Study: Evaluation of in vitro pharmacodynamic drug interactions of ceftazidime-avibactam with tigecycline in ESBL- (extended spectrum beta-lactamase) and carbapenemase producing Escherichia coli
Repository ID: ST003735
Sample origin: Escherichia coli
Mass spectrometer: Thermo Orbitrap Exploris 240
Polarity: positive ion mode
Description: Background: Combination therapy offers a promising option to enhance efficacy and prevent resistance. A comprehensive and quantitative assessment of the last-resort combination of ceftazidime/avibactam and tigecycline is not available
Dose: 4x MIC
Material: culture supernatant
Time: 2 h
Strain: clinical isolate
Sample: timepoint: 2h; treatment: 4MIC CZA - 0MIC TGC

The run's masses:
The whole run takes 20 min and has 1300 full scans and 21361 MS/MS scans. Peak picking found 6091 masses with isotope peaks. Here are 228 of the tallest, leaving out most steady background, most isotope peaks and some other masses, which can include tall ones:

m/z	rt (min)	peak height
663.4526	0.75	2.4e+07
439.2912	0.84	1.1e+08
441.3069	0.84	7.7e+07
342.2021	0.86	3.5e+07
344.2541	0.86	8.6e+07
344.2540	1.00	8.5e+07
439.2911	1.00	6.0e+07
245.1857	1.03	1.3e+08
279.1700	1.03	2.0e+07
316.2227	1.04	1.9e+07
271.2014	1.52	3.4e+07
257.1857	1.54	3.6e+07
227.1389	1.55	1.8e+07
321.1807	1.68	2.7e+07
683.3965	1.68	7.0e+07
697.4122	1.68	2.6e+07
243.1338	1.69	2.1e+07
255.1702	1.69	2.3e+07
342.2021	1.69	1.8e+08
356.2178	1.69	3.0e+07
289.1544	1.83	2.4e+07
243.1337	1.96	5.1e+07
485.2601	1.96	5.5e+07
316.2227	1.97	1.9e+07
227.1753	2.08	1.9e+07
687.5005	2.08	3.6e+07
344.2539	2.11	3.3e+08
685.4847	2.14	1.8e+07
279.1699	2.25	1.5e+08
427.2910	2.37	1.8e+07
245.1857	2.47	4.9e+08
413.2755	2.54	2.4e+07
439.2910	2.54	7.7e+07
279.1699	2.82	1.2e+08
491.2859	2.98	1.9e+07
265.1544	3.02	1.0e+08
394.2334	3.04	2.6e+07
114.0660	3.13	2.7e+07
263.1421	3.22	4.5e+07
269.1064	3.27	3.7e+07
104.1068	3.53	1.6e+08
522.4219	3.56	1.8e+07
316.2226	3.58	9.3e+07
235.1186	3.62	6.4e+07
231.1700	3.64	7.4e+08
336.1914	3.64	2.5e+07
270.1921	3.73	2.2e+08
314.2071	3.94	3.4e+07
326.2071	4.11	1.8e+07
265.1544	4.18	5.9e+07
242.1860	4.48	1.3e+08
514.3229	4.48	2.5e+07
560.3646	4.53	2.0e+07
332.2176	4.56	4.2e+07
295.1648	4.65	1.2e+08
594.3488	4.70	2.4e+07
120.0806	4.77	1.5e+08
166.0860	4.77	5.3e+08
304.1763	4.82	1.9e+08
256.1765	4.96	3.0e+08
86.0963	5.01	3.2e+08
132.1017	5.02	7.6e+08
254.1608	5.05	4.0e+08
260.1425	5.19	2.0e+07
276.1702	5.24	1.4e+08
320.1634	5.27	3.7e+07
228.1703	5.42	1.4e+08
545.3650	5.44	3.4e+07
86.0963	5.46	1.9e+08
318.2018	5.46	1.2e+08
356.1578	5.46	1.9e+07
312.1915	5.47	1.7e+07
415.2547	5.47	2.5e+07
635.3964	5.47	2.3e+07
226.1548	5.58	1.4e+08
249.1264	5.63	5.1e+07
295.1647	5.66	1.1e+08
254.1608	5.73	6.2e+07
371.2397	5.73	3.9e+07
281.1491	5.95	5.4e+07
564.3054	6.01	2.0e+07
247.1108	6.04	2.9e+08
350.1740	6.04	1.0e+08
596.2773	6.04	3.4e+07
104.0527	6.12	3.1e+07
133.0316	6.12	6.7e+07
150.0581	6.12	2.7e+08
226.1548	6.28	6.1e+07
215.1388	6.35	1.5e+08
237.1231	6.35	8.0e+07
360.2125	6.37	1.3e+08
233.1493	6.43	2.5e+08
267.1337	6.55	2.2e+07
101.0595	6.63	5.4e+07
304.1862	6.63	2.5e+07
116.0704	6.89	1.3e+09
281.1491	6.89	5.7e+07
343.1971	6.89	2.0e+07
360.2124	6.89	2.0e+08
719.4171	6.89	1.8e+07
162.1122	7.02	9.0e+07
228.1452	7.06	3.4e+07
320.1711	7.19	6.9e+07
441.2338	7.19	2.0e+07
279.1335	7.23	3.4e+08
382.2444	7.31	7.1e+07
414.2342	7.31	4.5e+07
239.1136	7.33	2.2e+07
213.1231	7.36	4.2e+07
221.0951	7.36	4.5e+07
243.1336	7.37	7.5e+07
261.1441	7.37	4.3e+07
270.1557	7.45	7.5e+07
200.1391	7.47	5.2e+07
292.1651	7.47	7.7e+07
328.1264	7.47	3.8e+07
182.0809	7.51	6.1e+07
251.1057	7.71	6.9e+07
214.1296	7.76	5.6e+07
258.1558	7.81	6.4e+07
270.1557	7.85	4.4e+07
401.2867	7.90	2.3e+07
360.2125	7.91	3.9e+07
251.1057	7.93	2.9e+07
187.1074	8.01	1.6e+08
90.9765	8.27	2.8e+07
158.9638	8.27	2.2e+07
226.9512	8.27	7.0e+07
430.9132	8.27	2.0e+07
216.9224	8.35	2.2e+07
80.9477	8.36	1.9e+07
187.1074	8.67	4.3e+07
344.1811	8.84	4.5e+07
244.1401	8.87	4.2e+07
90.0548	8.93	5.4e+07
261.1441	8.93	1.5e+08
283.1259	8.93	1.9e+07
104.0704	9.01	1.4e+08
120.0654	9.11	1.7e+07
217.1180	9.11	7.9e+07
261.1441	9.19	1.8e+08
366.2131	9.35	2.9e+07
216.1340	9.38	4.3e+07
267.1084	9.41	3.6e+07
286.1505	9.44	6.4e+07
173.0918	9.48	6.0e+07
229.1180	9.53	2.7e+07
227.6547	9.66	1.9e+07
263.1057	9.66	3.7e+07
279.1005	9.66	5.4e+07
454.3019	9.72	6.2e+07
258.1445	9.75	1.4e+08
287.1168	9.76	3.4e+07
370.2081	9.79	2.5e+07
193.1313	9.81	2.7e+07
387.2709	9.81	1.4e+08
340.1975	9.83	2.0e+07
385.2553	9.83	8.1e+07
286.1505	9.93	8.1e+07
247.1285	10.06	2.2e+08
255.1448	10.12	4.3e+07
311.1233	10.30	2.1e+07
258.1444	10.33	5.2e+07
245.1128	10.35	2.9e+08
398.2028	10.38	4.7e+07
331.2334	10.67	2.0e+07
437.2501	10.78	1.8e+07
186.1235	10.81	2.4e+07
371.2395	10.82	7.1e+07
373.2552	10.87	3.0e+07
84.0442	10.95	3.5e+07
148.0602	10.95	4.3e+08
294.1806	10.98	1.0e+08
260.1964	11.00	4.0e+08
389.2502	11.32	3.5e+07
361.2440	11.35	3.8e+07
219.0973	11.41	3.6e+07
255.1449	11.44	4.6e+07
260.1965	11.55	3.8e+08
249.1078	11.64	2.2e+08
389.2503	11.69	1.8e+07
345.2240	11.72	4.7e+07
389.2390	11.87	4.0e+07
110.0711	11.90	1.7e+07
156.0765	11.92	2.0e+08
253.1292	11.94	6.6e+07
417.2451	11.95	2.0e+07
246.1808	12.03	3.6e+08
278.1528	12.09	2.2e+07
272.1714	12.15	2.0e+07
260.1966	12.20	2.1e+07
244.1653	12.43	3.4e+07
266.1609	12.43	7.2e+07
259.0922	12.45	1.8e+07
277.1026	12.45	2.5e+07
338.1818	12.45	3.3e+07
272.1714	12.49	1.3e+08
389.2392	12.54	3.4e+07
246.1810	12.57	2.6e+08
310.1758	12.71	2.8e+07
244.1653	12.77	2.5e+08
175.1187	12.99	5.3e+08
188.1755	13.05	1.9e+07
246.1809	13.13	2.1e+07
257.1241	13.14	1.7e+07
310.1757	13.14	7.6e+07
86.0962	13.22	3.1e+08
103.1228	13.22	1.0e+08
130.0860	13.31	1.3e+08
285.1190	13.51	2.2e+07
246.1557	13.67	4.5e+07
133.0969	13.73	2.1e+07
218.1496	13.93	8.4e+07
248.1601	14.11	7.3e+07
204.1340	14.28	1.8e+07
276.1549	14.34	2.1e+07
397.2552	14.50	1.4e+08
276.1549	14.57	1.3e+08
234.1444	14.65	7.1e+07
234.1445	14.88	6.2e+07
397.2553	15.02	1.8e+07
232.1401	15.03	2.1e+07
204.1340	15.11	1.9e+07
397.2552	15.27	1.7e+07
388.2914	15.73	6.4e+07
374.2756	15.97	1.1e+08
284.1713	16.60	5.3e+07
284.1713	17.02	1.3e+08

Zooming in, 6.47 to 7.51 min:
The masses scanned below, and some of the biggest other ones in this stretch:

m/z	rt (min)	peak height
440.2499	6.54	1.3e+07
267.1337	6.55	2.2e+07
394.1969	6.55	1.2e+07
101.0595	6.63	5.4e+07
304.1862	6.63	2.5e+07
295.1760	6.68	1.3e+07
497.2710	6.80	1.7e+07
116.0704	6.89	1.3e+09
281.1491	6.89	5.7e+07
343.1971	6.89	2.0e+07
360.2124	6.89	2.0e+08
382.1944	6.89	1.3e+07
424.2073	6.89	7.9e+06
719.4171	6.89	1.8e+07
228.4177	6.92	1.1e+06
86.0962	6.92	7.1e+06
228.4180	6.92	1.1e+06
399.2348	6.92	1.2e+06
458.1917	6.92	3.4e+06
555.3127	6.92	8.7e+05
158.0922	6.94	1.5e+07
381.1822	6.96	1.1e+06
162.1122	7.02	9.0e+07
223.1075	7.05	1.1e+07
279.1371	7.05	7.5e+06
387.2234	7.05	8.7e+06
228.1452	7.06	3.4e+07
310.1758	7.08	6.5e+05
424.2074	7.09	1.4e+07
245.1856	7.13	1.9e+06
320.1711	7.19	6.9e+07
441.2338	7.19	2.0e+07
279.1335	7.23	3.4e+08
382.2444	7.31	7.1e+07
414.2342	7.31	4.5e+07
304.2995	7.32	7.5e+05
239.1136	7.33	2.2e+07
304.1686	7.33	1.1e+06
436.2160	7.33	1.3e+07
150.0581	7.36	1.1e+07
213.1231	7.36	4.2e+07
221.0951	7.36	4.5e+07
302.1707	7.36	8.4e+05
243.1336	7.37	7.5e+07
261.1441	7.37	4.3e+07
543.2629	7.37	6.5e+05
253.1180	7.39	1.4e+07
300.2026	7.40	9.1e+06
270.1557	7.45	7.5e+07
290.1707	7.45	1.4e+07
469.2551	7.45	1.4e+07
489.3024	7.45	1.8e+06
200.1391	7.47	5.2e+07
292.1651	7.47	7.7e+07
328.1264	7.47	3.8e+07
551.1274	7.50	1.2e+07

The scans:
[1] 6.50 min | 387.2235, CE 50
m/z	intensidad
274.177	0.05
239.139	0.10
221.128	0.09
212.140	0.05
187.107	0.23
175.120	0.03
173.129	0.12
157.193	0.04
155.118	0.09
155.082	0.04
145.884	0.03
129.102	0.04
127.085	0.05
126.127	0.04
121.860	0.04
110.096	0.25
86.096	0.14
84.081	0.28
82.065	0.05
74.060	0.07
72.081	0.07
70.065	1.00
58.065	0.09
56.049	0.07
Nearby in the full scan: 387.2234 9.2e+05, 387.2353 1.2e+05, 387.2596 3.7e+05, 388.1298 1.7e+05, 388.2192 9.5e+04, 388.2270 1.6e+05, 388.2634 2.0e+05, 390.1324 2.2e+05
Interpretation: Assigned ions: 187.107 C8H15N2O3+, 173.129 C8H17N2O2+, 110.096 C7H12N+, 86.096 C5H12N+, 84.081 C5H10N+, 70.065 C4H8N+. C17H31N4O6+; most likely C17H30N4O6 as [M+H]+. No structure assigned. Estimated probability 0.97.
Ranked candidates for C17H30N4O6 [M+H]+:
  CC(NC(=O)C1CCCN1C(=O)C(NC(=O)C(N)C(C)O)C(C)C)C(=O)O (in silico) (17%)
  not listed (83%)

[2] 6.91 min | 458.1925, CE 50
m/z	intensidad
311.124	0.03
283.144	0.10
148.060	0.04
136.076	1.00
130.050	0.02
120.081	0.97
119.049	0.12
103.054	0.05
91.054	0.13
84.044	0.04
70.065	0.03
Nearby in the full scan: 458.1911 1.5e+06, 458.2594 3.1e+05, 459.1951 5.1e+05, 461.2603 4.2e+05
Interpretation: Assigned product ions: 136.076 C8H10NO+, 120.081 C8H10N+. [M+H]+ of C23H27N3O7; probably Phe-Tyr-Glu, NC(Cc1ccccc1)C(=O)NC(Cc1ccc(O)cc1)C(=O)NC(CCC(=O)O)C(=O)O or a near isomer. Estimated probability 0.72. Class: Polypeptides.

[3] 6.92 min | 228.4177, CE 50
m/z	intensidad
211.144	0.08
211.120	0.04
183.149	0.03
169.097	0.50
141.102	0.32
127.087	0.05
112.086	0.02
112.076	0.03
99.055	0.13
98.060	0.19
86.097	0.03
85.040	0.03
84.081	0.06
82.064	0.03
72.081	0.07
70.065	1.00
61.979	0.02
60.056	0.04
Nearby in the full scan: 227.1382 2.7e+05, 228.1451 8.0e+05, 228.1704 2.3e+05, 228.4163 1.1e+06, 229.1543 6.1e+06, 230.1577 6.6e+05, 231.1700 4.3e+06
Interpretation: No confident match or formula.

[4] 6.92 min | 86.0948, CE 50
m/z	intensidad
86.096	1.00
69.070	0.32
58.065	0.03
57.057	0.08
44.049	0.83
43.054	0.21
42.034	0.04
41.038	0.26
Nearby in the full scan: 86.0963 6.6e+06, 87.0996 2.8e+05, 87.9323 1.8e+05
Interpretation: Fragments: 69.070 C5H9+, 58.065 C3H8N+, 44.049 C2H6N+, 43.054 C3H7+, 42.034 C2H4N+, 41.038 C3H5+. C5H12N+; most likely C5H11N as [M+H]+. No structure assigned. Estimated probability 0.83.

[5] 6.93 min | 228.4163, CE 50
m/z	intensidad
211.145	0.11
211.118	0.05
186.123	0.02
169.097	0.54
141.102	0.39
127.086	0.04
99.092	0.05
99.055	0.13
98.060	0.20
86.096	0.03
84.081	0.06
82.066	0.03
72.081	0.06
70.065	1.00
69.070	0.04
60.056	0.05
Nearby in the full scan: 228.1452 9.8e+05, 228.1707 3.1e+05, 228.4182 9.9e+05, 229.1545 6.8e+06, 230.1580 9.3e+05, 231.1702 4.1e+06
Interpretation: Unassigned. The spectrum may be mixed.

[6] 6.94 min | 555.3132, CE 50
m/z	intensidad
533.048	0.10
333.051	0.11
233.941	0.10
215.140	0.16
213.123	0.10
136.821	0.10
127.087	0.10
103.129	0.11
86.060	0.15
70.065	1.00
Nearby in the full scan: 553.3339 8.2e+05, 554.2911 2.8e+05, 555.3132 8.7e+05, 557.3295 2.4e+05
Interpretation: Low-mass fragments fit 86.060 C4H8NO+, 70.065 C4H8N+.

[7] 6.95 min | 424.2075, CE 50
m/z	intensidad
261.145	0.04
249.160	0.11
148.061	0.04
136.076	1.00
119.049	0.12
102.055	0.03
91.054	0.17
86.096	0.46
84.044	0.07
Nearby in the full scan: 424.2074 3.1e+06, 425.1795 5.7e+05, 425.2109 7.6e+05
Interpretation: Assigned product ions: 136.076 C8H10NO+, 86.096 C5H12N+. Tentatively Tyr-Ile-Glu, CCC(C)C(NC(=O)C(N)Cc1ccc(O)cc1)C(=O)NC(CCC(=O)O)C(=O)O or a related isomer (C20H29N3O7, [M+H]+). Estimated probability 0.53. Class: Polypeptides.

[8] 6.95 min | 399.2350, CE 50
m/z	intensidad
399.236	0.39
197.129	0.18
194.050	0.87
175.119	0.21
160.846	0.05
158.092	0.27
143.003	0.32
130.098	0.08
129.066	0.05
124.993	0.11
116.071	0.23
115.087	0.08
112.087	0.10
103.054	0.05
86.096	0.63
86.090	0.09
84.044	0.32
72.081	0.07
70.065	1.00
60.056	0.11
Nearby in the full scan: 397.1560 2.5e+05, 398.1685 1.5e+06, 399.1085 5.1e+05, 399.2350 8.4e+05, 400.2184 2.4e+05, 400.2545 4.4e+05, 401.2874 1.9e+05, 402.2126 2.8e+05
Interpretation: Assigned ions: 175.119 C6H15N4O2+, 158.092 C6H12N3O2+, 116.071 C5H10NO2+, 86.096 C5H12N+, 84.044 C4H6NO+, 70.065 C4H8N+. C17H31N6O5+; most likely C17H30N6O5 as [M+H]+. No structure assigned. Estimated probability 0.89.
Ranked candidates for C17H30N6O5 [M+H]+:
  CC(C)CC(NC(=O)C1CCC(=O)N1)C(=O)NC(CCCN=C(N)N)C(=O)O (23%)
  Pyroglutamylisoleucylarginine, CCC(C)C(NC(=O)C1CCC(=O)N1)C(=O)NC(CCCN=C(N)N)C(=O)O (6%)
  not listed (71%)

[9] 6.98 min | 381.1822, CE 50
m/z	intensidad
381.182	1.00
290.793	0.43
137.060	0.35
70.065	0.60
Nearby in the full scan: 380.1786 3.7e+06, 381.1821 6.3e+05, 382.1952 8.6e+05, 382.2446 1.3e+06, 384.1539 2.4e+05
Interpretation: C16H27N3NaO6+; most likely C16H27N3O6 as [M+Na]+. No structure assigned. The selected precursor is its M+1 isotope peak. Estimated probability 0.88.

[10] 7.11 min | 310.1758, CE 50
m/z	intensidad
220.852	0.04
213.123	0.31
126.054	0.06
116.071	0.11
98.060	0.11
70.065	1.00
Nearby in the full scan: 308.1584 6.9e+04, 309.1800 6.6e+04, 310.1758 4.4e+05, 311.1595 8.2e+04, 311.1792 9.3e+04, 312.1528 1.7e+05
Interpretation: [M+H]+ of C15H23N3O4; probably Pro-Pro-Pro, O=C(O)C1CCCN1C(=O)C1CCCN1C(=O)C1CCCN1 or a near isomer. Estimated probability 0.79. Class: Polypeptides.

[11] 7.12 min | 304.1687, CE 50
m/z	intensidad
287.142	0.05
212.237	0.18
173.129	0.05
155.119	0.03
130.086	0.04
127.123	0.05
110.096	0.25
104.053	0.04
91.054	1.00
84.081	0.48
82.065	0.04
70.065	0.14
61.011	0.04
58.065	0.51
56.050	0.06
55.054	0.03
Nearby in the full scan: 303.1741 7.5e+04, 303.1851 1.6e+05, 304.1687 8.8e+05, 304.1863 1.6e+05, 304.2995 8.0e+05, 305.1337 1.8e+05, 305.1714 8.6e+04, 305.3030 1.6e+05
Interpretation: Ranked ion formulas (unconfirmed): C13H26N3O3S+ 0.62; C21H22NO+ 0.38. Top candidate: [M+H]+ of C13H25N3O3S. Low-mass fragments fit 110.096 C7H12N+, 91.054 C7H7+, 84.081 C5H10N+, 70.065 C4H8N+, 58.065 C3H8N+. The spectrum may be mixed.

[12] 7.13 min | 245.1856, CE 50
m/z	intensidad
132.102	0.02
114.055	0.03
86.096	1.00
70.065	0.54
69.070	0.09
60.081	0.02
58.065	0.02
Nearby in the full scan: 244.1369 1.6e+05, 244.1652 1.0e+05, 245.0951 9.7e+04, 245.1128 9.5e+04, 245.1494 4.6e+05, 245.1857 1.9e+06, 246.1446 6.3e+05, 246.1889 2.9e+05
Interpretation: Fragment formulas: 86.096 C5H12N+, 70.065 C4H8N+, 69.070 C5H9+. Tentatively H-Leu-Ile-OH, CCC(C)C(NC(=O)C(N)CC(C)C)C(=O)O or a related isomer (C12H24N2O3, [M+H]+). Estimated probability 0.57. Class: Carboxylic acids and derivatives.

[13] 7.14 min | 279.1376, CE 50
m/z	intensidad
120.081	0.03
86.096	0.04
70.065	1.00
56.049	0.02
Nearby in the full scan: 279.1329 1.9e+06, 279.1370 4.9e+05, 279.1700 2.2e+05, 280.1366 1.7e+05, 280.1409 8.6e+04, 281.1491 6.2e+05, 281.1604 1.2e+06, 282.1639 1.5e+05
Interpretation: Ion formula probably C11H23N2O4S+. Estimated probability 0.65. Class: Carboxylic acids and derivatives. The spectrum may be mixed.

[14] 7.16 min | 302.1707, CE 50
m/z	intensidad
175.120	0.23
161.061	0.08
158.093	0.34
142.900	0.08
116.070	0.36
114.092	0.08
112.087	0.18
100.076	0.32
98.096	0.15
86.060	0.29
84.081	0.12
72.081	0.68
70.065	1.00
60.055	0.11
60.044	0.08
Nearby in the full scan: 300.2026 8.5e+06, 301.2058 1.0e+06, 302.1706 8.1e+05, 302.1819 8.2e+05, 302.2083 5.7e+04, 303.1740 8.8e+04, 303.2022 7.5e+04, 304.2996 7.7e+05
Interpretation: C13H24N3O5+; most likely C13H23N3O5 as [M+H]+. No structure assigned. Estimated probability 0.86. The spectrum may be mixed.
Ranked candidates for C13H23N3O5 [M+H]+:
  Val-Ser-Pro, CC(C)C(N)C(=O)NC(CO)C(=O)N1CCCC1C(=O)O (8%)
  Ser-Val-Pro, CC(C)C(NC(=O)C(N)CO)C(=O)N1CCCC1C(=O)O (3%)
  not listed (89%)

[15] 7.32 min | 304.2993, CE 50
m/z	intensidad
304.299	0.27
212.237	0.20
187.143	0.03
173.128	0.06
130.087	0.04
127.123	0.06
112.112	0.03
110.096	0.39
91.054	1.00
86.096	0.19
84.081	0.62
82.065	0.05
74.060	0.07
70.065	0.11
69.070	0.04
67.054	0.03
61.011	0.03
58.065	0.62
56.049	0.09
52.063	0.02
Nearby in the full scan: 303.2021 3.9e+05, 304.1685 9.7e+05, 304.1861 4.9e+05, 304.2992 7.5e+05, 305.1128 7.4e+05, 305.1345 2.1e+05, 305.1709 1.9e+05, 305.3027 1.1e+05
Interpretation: Benzododecinium, CCCCCCCCCCCC[N+](C)(C)Cc1ccccc1 or a close isomer (C21H38N, [M]+). Estimated probability 0.93. Class: Benzene and substituted derivatives. This scan alone may not settle the call. The spectrum may be mixed.

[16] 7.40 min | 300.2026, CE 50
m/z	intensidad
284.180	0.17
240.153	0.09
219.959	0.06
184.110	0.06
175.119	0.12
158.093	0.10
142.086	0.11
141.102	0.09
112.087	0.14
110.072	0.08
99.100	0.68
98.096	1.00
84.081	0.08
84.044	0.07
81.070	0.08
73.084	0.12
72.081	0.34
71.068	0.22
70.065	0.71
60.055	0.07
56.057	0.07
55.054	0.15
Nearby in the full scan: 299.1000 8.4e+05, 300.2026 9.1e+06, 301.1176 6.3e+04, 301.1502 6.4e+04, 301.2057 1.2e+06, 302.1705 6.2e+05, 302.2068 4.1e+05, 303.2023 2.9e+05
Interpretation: C13H26N5O3+; most likely C13H25N5O3 as [M+H]+. No structure assigned. This scan alone may not settle the call. Estimated probability 0.72.

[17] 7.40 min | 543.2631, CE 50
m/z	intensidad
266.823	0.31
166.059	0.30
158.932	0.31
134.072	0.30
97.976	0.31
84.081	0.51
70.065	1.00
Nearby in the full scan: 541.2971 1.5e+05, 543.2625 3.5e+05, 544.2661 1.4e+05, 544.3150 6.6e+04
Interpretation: Ion formula probably C22H40N4NaO10+. Another ion of the same compound would help confirm this. Estimated probability 0.71.

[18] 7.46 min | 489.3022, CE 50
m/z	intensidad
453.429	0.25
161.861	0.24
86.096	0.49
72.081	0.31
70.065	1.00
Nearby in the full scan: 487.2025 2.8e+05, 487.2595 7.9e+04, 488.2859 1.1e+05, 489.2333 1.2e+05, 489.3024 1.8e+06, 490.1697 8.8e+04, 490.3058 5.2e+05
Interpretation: Low-mass fragments fit 86.096 C5H12N+, 72.081 C4H10N+, 70.065 C4H8N+.

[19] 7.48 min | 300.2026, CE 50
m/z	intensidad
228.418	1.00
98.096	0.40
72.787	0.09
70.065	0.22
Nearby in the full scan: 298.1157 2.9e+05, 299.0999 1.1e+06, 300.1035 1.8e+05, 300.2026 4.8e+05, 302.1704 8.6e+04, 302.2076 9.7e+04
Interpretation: Peaks explained: 98.096 C6H12N+, 70.065 C4H8N+. Ion formula probably C13H26N5O3+. Much of the strong signal is not assigned to this ion.

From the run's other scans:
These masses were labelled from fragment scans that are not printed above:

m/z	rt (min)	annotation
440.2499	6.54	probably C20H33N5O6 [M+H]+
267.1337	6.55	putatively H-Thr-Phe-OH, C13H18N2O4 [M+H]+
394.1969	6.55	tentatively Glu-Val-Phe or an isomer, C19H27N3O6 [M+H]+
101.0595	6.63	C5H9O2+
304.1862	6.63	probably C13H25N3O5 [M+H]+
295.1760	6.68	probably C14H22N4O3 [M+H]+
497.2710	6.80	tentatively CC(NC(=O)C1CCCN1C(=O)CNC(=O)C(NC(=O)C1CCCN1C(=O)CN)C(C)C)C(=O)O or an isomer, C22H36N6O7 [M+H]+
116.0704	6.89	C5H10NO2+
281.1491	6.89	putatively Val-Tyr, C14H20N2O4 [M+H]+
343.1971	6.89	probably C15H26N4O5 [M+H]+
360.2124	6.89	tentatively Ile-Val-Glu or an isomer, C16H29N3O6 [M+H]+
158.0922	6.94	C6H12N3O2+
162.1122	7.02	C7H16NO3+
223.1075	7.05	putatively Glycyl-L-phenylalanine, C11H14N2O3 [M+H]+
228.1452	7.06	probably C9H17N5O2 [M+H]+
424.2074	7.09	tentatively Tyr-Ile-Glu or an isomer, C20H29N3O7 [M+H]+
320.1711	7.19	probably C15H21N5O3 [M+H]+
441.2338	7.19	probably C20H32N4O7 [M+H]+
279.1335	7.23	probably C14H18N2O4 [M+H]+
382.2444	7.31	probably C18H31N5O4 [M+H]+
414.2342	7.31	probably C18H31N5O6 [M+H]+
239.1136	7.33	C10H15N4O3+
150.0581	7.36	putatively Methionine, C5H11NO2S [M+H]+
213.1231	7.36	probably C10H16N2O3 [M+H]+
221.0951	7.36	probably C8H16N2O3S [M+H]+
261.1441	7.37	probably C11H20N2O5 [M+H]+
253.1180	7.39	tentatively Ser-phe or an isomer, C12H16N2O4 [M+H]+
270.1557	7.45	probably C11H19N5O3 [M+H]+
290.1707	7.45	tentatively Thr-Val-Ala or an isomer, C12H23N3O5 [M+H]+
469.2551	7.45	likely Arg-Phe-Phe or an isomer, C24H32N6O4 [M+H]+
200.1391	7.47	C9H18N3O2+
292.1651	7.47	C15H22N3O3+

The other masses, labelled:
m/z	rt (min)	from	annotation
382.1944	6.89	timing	probably [M+Na]+ of the molecule that gives 360.2124 (tentatively Ile-Val-Glu or an isomer)
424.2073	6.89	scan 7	tentatively Tyr-Ile-Glu or an isomer, C20H29N3O7 [M+H]+
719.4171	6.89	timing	probably [2M+H]+ of the molecule that gives 360.2124 (tentatively Ile-Val-Glu or an isomer)
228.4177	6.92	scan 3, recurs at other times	unlabelled (perhaps background, or a peak's tail)
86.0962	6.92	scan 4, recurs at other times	probably C5H11N [M+H]+ (perhaps background, or a peak's tail)
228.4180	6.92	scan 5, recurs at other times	unlabelled (perhaps background, or a peak's tail)
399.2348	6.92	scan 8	probably C17H30N6O5 [M+H]+
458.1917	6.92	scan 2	likely Phe-Tyr-Glu or an isomer, C23H27N3O7 [M+H]+
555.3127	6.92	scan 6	unlabelled
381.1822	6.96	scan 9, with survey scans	probably an isotope peak of 380.1788
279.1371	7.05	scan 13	tentatively C11H23N2O4S+ (the spectrum may be mixed)
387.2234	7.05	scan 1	probably C17H30N4O6 [M+H]+
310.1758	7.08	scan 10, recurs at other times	likely Pro-Pro-Pro or an isomer, C15H23N3O4 [M+H]+ (perhaps background, or a peak's tail)
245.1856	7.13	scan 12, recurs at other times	tentatively H-Leu-Ile-OH or an isomer, C12H24N2O3 [M+H]+ (perhaps background, or a peak's tail)
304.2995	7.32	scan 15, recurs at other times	likely Benzododecinium or an isomer, C21H38N [M]+ (the spectrum may be mixed), usually a lab contaminant (perhaps background, or a peak's tail)
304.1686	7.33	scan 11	unlabelled
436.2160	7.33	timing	probably [M+Na]+ of the molecule that gives 414.2342 (C18H31N5O6)
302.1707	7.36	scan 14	probably C13H23N3O5 [M+H]+ (the spectrum may be mixed)
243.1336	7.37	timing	probably [M+H-H2O]+ of the molecule that gives 261.1441 (C11H20N2O5)
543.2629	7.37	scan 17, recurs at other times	tentatively C22H40N4NaO10+ (perhaps background, or a peak's tail)
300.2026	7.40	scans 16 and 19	probably C13H25N5O3 [M+H]+
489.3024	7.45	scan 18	unlabelled
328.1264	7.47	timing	probably [M+K]+ of the molecule that gives 290.1707 (tentatively Thr-Val-Ala or an isomer)
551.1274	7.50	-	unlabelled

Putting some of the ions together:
- At 6.89 min, 3 masses probably come from one molecule, tentatively Ile-Val-Glu or an isomer (C16H29N3O6): 360.2124 [M+H]+, 382.1944 [M+Na]+ and 719.4171 [2M+H]+.
- At 7.31 min, 2 masses probably come from one molecule, C18H31N5O6: 414.2342 [M+H]+ and 436.2160 [M+Na]+.
- At 7.37 min, 2 masses probably come from one molecule, C11H20N2O5: 261.1441 [M+H]+ and 243.1336 [M+H-H2O]+.
- At 7.45 min, 2 masses probably come from one molecule, tentatively Thr-Val-Ala or an isomer (C12H23N3O5): 290.1707 [M+H]+ and 328.1264 [M+K]+.